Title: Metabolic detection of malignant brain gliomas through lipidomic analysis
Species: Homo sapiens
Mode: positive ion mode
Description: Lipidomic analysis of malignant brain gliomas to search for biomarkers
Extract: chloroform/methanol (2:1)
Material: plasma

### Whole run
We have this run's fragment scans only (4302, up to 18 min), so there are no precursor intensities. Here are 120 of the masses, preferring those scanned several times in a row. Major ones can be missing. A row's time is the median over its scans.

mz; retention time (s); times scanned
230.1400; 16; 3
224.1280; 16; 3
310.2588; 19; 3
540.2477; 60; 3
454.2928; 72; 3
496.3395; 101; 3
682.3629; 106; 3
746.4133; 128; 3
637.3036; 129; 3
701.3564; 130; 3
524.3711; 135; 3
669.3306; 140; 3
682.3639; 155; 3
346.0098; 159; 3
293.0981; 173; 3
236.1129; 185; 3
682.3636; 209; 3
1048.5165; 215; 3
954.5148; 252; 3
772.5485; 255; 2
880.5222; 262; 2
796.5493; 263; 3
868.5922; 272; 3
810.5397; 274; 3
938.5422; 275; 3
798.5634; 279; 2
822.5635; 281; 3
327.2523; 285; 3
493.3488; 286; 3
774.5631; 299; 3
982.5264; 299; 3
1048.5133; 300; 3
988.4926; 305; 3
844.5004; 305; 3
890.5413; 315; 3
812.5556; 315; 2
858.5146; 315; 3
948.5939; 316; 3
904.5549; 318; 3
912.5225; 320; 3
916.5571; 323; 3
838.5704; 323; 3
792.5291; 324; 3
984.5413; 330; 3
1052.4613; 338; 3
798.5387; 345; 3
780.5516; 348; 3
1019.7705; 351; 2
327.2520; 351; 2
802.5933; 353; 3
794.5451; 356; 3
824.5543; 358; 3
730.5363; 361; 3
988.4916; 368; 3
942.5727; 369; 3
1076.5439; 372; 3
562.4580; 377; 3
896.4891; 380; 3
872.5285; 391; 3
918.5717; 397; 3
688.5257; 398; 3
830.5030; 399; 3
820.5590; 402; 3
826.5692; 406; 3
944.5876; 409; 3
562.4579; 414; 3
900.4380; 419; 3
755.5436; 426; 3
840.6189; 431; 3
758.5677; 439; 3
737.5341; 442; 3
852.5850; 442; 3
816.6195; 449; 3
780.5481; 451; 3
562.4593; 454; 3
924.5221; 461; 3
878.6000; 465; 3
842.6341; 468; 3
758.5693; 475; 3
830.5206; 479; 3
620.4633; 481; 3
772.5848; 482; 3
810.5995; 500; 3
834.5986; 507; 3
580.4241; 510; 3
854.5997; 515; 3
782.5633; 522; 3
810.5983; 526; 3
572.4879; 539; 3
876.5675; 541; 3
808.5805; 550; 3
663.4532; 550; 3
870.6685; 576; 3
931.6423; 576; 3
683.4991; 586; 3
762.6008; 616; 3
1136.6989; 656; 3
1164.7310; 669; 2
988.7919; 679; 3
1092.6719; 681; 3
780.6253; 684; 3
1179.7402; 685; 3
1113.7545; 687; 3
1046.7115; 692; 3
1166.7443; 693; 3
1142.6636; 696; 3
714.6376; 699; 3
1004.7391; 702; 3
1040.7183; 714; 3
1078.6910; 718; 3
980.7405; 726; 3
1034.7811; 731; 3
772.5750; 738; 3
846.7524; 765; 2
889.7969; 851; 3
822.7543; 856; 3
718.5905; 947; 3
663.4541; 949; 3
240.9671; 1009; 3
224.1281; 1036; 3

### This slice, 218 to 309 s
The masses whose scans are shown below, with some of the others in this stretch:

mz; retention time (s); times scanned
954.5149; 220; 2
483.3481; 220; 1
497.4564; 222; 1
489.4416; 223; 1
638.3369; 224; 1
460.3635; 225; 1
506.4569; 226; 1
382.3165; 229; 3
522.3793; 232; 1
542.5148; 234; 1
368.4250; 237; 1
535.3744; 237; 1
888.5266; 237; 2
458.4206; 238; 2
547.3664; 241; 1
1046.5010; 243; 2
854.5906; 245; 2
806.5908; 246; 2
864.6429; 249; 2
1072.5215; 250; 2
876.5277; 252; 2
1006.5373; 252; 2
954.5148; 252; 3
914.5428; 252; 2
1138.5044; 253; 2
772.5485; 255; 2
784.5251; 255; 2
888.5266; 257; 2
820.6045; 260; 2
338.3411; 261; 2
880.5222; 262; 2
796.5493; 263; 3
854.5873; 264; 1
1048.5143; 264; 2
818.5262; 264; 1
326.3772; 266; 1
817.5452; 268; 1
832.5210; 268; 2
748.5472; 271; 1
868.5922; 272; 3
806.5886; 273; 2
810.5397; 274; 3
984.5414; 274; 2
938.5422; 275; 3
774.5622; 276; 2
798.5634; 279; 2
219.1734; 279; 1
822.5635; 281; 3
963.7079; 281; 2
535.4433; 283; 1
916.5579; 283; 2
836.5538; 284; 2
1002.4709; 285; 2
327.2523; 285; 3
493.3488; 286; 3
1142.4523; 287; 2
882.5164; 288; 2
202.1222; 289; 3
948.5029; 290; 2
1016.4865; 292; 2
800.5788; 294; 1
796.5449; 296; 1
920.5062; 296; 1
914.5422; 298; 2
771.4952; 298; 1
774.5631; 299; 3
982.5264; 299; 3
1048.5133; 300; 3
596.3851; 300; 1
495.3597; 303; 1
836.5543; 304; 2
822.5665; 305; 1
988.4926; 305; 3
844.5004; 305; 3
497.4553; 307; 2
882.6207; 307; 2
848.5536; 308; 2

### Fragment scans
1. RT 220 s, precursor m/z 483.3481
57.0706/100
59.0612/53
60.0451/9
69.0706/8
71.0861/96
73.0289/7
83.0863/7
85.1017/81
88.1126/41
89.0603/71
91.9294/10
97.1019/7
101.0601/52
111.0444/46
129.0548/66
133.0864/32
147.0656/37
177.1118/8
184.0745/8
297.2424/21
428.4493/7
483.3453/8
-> Low-mass fragments fit 97.1019 C7H13+, 89.0603 C4H9O2+, 88.1126 C5H14N+, 85.1017 C6H13+, 83.0863 C6H11+, 73.0289 C3H5O2+, 71.0861 C5H11+, 69.0706 C5H9+, 60.0451 C2H6NO+, 59.0612 C2H7N2+, 57.0706 C4H9+. Often a marker: 89.0603 (polyethylene glycol unit); isomers are possible.

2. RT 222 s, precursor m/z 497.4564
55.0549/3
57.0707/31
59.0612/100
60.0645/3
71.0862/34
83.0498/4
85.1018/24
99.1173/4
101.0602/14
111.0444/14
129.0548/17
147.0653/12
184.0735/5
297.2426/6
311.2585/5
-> Composition C31H61O4+; not identified further. Confidence 0.95. Likely class: Fatty Acyls.
Annotated peaks:
  57.0707: C4H9+
  71.0862: C5H11+
  85.1018: C6H13+
  99.1173: C7H15+
  101.0602: C5H9O2+
  111.0444: C6H7O2+
  129.0548: C6H9O3+
  147.0653: C6H11O4+
  297.2426: C18H33O3+
  311.2585: C19H35O3+

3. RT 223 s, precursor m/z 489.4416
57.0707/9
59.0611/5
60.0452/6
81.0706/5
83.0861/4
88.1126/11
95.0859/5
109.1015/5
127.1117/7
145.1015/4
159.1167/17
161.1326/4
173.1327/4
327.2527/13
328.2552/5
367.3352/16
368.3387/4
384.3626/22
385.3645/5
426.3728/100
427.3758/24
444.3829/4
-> Low-mass fragments fit 109.1015 C8H13+, 88.1126 C5H14N+, 60.0452 C2H6NO+, 59.0611 C2H7N2+, 57.0707 C4H9+. Ranked ion formulas (unconfirmed): C31H57N2O2+, score 0.38.

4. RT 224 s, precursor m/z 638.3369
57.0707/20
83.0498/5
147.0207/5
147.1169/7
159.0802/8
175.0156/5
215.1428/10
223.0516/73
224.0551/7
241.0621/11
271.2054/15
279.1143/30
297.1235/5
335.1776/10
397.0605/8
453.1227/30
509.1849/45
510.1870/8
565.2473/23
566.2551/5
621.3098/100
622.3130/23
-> Tentatively CC(C)(C)c1ccc(OP2OCC3(CO2)COP(=O)(Oc2ccc(C(C)(C)C)cc2C(C)(C)C)OC3)c(C(C)(C)C)c1 (C33H50O7P2, [M+NH4]+). Confidence 0.55.
Candidates for C33H50O7P2 [M+NH4]+, with the chance of each:
  CC(C)(C)c1ccc(OP2OCC3(CO2)COP(=O)(Oc2ccc(C(C)(C)C)cc2C(C)(C)C)OC3)c(C(C)(C)C)c1 (55%)
  none of these (45%)
Annotated peaks:
  57.0707: C4H9+
  83.0498: C5H7O+
  147.0207: C5H8O3P+
  147.1169: C11H15+
  159.0802: C11H11O+
  175.0156: C6H8O4P+
  215.1428: C15H19O+
  241.0621: C11H14O4P+
  271.2054: C19H27O+
  397.0605: C17H19O7P2+
  453.1227: C21H27O7P2+
  509.1849: C25H35O7P2+
  565.2473: C29H43O7P2+ (loss of C4H11N)
  621.3098: C33H51O7P2+ (loss of NH3)

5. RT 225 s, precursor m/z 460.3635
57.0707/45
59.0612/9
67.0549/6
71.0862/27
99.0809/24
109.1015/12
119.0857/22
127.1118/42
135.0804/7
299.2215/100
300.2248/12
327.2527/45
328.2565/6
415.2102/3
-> Ion formula probably C25H50NO6+.
Annotated peaks:
  57.0707: C4H9+
  67.0549: C5H7+
  71.0862: C5H11+
  99.0809: C6H11O+
  109.1015: C8H13+
  119.0857: C9H11+
  127.1118: C8H15O+
  135.0804: C9H11O+
  299.2215: C17H31O4+
  327.2527: C19H35O4+

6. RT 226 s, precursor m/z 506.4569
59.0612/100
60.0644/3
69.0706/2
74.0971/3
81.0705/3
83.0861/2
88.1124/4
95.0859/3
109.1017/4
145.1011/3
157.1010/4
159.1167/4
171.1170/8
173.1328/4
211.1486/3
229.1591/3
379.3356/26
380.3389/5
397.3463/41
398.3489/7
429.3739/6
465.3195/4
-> Low-mass fragments fit 171.1170 C13H15+, 59.0612 C2H7N2+.

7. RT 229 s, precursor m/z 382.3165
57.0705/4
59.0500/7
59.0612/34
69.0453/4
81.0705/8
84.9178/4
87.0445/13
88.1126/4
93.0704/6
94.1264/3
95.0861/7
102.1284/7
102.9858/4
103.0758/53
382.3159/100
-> Low-mass fragments fit 102.1284 C6H16N+, 95.0861 C7H11+, 93.0704 C7H9+, 88.1126 C5H14N+, 87.0445 C4H7O2+, 81.0705 C6H9+, 69.0453 C3H5N2+, 59.0612 C2H7N2+, 59.0500 C3H7O+, 57.0705 C4H9+. Ranked ion formulas (unconfirmed): C20H40N5O2+, score 0.43.

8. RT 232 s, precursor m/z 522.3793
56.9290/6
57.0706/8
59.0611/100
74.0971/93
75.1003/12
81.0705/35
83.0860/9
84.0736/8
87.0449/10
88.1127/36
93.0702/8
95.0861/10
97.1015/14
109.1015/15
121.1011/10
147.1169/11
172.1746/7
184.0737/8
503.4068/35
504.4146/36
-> Low-mass fragments fit 147.1169 C11H15+, 121.1011 C9H13+, 109.1015 C8H13+, 97.1015 C7H13+, 95.0861 C7H11+, 93.0702 C7H9+, 88.1127 C5H14N+, 87.0449 C4H7O2+, 83.0860 C6H11+, 81.0705 C6H9+, 74.0971 C4H12N+, 59.0611 C2H7N2+, 57.0706 C4H9+.

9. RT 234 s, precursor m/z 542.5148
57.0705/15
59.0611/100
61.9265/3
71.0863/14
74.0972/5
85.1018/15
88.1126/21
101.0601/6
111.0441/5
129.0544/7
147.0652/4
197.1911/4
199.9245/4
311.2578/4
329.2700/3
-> Low-mass fragments fit 88.1126 C5H14N+, 85.1018 C6H13+, 74.0972 C4H12N+, 71.0863 C5H11+, 59.0611 C2H7N2+, 57.0705 C4H9+.

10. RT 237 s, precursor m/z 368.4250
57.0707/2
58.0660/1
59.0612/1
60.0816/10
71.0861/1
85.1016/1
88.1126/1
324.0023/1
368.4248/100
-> Likely docosyl(trimethyl)azanium, CCCCCCCCCCCCCCCCCCCCCC[N+](C)(C)C or a close isomer (C25H54N, [M]+). Confidence 0.77. Likely class: Organonitrogen compounds.
Annotated peaks:
  57.0707: C4H9+
  58.0660: C3H8N+
  60.0816: C3H10N+
  71.0861: C5H11+
  85.1016: C6H13+
  88.1126: C5H14N+
  368.4248: precursor

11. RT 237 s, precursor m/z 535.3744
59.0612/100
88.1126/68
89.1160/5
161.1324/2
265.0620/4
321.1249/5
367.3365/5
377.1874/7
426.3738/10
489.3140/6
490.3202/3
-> Ion formula probably C30H51N2O6+. This ion alone may not settle the call. Confidence 0.66.
Annotated peaks:
  59.0612: C2H7N2+
  88.1126: C5H14N+
  367.3365: C27H43+
  426.3738: C29H48NO+

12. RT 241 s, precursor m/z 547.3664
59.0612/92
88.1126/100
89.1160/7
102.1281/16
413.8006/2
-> Low-mass fragments fit 102.1281 C6H16N+, 88.1126 C5H14N+, 59.0612 C2H7N2+.

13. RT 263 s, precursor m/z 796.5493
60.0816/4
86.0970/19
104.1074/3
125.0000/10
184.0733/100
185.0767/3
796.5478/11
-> Likely formula C44H78NO9P ([M+H]+, ion C44H79NO9P+). Confidence 0.81.
Annotated peaks:
  86.0970: C5H12N+
  125.0000: C2H6O4P+
  184.0733: C5H15NO4P+
  796.5478: precursor

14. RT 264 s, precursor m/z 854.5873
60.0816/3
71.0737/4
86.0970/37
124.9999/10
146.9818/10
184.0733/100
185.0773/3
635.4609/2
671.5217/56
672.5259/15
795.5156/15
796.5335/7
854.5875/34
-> Neutral losses: C3H9N to 795.5156. Low-mass fragments fit 86.0970 C5H12N+.

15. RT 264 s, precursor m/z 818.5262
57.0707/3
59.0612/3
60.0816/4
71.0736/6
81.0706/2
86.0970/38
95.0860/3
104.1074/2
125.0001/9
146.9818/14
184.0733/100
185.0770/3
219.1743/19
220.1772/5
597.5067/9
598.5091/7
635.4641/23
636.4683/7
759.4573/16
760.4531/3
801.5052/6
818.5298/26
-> Elutes with scan 13, and the two masses fit one molecule, C44H78NO9P, as [M+H]+ there and [M+Na]+ here. Going by this scan only: Neutral losses: C3H9N to 759.4573. Low-mass fragments fit 86.0970 C5H12N+.

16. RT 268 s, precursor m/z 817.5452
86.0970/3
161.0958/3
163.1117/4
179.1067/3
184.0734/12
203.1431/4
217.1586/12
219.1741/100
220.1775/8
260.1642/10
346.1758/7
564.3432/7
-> Likely formula C48H69N3O7 ([M+NH4]+, ion C48H73N4O7+). Confidence 0.77. Likely class: Benzene and substituted derivatives.
Candidates for C48H69N3O7 [M+NH4]+, with the chance of each:
  CC(C)(C)c1cc(Cn2c(=O)n(Cc3cc(C(C)(C)C)c(O)c(C(C)(C)C)c3)c(=O)n(Cc3cc(C(C)(C)C)c(O)c(C(C)(C)CO)c3)c2=O)cc(C(C)(C)C)c1O (in silico) (6%)
  CC(C)(C)c1cc(Cn2c(=O)n(Cc3cc(C(C)(C)C)c(O)c(C(C)(C)C)c3)c(=O)n(C(O)c3cc(C(C)(C)C)c(O)c(C(C)(C)C)c3)c2=O)cc(C(C)(C)C)c1O (in silico) (6%)
  none of these (88%)
Annotated peaks:
  203.1431: C14H19O+
  217.1586: C15H21O+
  219.1741: C15H23O+
  260.1642: C16H22NO2+
  346.1758: C18H24N3O4+
  564.3432: C33H46N3O5+

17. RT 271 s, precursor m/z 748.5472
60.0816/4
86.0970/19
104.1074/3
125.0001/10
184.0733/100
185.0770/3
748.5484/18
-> Probably PC 32:1;O, C40H78NO9P, as [M+H]+. Confidence 0.81.
Annotated peaks:
  86.0970: C5H12N+
  125.0001: C2H6O4P+
  184.0733: C5H15NO4P+
  748.5484: precursor

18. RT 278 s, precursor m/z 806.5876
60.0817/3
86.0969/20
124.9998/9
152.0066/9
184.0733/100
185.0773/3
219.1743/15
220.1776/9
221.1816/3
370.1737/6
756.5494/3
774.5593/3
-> A weak lead: PC 35:1;O2, C43H84NO10P, [M+H]+. Confidence 0.55.
Annotated peaks:
  86.0969: C5H12N+
  124.9998: C2H6O4P+
  184.0733: C5H15NO4P+
  219.1743: C15H23O+

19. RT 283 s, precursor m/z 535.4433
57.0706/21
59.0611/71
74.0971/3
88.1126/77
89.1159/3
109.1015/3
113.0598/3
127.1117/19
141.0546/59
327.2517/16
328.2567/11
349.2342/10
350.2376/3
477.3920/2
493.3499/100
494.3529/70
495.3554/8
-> Low-mass fragments fit 88.1126 C5H14N+, 59.0611 C2H7N2+, 57.0706 C4H9+.

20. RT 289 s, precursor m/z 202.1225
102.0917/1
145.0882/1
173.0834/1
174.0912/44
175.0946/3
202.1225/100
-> Tentatively 6-ethoxy-2,4-dimethylquinoline, CCOc1ccc2nc(C)cc(C)c2c1 (C13H15NO, [M+H]+). Confidence 0.67.
Candidates for C13H15NO [M+H]+, with the chance of each:
  6-ethoxy-2,4-dimethylquinoline, CCOc1ccc2nc(C)cc(C)c2c1 (67%)
  none of these (33%)
Annotated peaks:
  174.0912: C11H12NO+ (loss of C2H4)
  202.1225: precursor

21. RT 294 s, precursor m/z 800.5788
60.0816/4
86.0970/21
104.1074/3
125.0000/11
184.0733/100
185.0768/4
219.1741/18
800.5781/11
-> Ion formula probably C44H83NO9P+. Confidence 0.88.
Annotated peaks:
  60.0816: C3H10N+
  86.0970: C5H12N+
  125.0000: C2H6O4P+
  184.0733: C5H15NO4P+
  219.1741: C15H23O+
  800.5781: precursor

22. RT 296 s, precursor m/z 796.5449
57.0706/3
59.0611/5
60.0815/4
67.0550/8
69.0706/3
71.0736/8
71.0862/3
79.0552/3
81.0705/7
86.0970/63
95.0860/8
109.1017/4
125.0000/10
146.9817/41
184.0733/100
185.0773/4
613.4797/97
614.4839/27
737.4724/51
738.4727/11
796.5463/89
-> Ion formula probably C42H80NNaO9P+. Confidence 0.83. Likely class: Glycerophospholipids.
Annotated peaks:
  60.0815: C3H10N+
  67.0550: C5H7+
  81.0705: C6H9+
  86.0970: C5H12N+
  95.0860: C7H11+
  146.9817: C2H5NaO4P+
  737.4724: C39H71NaO9P+ (loss of C3H9N)
  738.4727: C38H70NNaO9P+ (loss of C4H10)
  796.5463: precursor

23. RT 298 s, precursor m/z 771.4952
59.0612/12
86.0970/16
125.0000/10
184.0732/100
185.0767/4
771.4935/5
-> Low-mass fragments fit 86.0970 C5H12N+, 59.0612 C2H7N2+.

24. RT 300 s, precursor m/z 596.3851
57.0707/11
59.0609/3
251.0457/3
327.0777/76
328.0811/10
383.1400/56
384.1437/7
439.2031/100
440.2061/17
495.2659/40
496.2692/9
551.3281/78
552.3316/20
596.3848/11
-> Neutral losses: C2H7N to 551.3281. Low-mass fragments fit 57.0707 C4H9+.

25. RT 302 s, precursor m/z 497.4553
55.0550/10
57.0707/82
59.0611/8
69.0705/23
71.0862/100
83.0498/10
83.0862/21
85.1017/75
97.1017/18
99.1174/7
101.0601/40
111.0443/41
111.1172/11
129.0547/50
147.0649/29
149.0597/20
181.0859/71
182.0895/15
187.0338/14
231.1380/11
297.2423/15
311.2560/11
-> Ion formula probably C31H61O4+. Confidence 0.74.
Annotated peaks:
  55.0550: C4H7+
  57.0707: C4H9+
  69.0705: C5H9+
  71.0862: C5H11+
  83.0498: C5H7O+
  83.0862: C6H11+
  85.1017: C6H13+
  97.1017: C7H13+
  99.1174: C7H15+
  101.0601: C5H9O2+
  111.0443: C6H7O2+
  111.1172: C8H15+
  129.0547: C6H9O3+
  147.0649: C6H11O4+
  297.2423: C18H33O3+

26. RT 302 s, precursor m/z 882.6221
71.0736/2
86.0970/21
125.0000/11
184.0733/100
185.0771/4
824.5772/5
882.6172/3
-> Ion formula probably C49H89NO10P+.
Annotated peaks:
  86.0970: C5H12N+
  125.0000: C2H6O4P+
  184.0733: C5H15NO4P+
  824.5772: C46H83NO9P+ (loss of C3H6O)
  882.6172: precursor

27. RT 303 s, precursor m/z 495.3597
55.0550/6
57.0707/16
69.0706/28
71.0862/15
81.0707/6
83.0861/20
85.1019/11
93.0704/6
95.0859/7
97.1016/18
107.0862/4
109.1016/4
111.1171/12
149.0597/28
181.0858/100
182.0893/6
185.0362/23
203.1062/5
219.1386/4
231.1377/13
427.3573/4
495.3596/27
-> Ion formula probably C30H52ClO3+. Confidence 0.52.
Annotated peaks:
  55.0550: C4H7+
  57.0707: C4H9+
  69.0706: C5H9+
  71.0862: C5H11+
  81.0707: C6H9+
  83.0861: C6H11+
  85.1019: C6H13+
  93.0704: C7H9+
  95.0859: C7H11+
  97.1016: C7H13+
  107.0862: C8H11+
  111.1171: C8H15+
  149.0597: C9H9O2+
  181.0858: C10H13O3+
  185.0362: C9H10ClO2+
  203.1062: C13H15O2+
  231.1377: C15H19O2+
  427.3573: C29H47O2+
  495.3596: precursor

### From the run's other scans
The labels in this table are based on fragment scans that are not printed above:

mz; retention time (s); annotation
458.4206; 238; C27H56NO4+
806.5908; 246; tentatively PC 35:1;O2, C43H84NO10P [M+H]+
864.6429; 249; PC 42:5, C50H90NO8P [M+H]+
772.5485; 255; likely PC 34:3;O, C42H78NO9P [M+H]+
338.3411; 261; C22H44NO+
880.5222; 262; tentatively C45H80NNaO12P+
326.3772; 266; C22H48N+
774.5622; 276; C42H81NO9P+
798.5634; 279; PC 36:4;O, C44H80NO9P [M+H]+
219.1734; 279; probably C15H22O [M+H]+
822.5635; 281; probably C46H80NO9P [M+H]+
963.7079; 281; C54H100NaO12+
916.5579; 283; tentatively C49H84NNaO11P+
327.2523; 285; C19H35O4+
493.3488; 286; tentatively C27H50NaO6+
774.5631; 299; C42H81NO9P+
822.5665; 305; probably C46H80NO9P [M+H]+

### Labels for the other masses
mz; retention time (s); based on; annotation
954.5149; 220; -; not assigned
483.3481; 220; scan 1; not assigned
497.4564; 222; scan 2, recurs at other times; C31H61O4+ (perhaps background, or a peak's tail)
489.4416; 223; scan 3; not assigned
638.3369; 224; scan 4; tentatively CC(C)(C)c1ccc(OP2OCC3(CO2)COP(=O)(Oc2ccc(C(C)(C)C)cc2C(C)(C)C)OC3)c(C(C)(C)C)c1, C33H50O7P2 [M+NH4]+, usually a lab contaminant
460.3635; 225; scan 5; tentatively C25H50NO6+
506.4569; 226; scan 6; not assigned
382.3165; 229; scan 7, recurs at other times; not assigned (perhaps background, or a peak's tail)
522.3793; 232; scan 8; not assigned
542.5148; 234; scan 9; not assigned
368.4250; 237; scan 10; likely docosyl(trimethyl)azanium or an isomer, C25H54N [M]+, usually a lab contaminant
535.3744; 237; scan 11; tentatively C30H51N2O6+
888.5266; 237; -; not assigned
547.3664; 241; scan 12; not assigned
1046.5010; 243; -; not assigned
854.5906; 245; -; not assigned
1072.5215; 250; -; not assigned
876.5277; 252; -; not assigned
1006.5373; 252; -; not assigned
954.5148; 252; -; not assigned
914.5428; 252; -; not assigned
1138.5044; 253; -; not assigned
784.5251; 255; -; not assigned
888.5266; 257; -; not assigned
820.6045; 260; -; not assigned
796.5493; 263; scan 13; probably C44H78NO9P [M+H]+
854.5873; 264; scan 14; not assigned
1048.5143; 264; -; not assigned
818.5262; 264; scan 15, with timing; probably [M+Na]+ of the molecule that gives 796.5493 (C44H78NO9P)
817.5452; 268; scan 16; probably C48H69N3O7 [M+NH4]+
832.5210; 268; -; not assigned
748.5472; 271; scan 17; likely PC 32:1;O, C40H78NO9P [M+H]+
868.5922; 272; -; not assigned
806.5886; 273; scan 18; tentatively PC 35:1;O2, C43H84NO10P [M+H]+
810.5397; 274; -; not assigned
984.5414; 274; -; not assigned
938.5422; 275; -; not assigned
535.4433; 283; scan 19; not assigned
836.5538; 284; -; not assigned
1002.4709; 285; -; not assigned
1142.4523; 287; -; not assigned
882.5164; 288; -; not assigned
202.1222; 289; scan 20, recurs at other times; tentatively 6-ethoxy-2,4-dimethylquinoline, C13H15NO [M+H]+ (perhaps background, or a peak's tail)
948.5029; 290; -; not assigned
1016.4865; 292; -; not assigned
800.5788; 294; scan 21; tentatively C44H83NO9P+
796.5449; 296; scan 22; tentatively C42H80NNaO9P+
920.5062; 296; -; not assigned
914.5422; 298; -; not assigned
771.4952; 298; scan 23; not assigned
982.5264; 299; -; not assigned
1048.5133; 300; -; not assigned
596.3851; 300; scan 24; not assigned
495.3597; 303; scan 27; tentatively C30H52ClO3+
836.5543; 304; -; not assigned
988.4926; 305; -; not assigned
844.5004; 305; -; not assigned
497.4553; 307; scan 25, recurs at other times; tentatively C31H61O4+ (perhaps background, or a peak's tail)
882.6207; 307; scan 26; tentatively C49H89NO10P+
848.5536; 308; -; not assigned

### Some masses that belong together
- At 263 s, 2 masses probably come from one molecule, C44H78NO9P: 796.5493 [M+H]+ and 818.5262 [M+Na]+.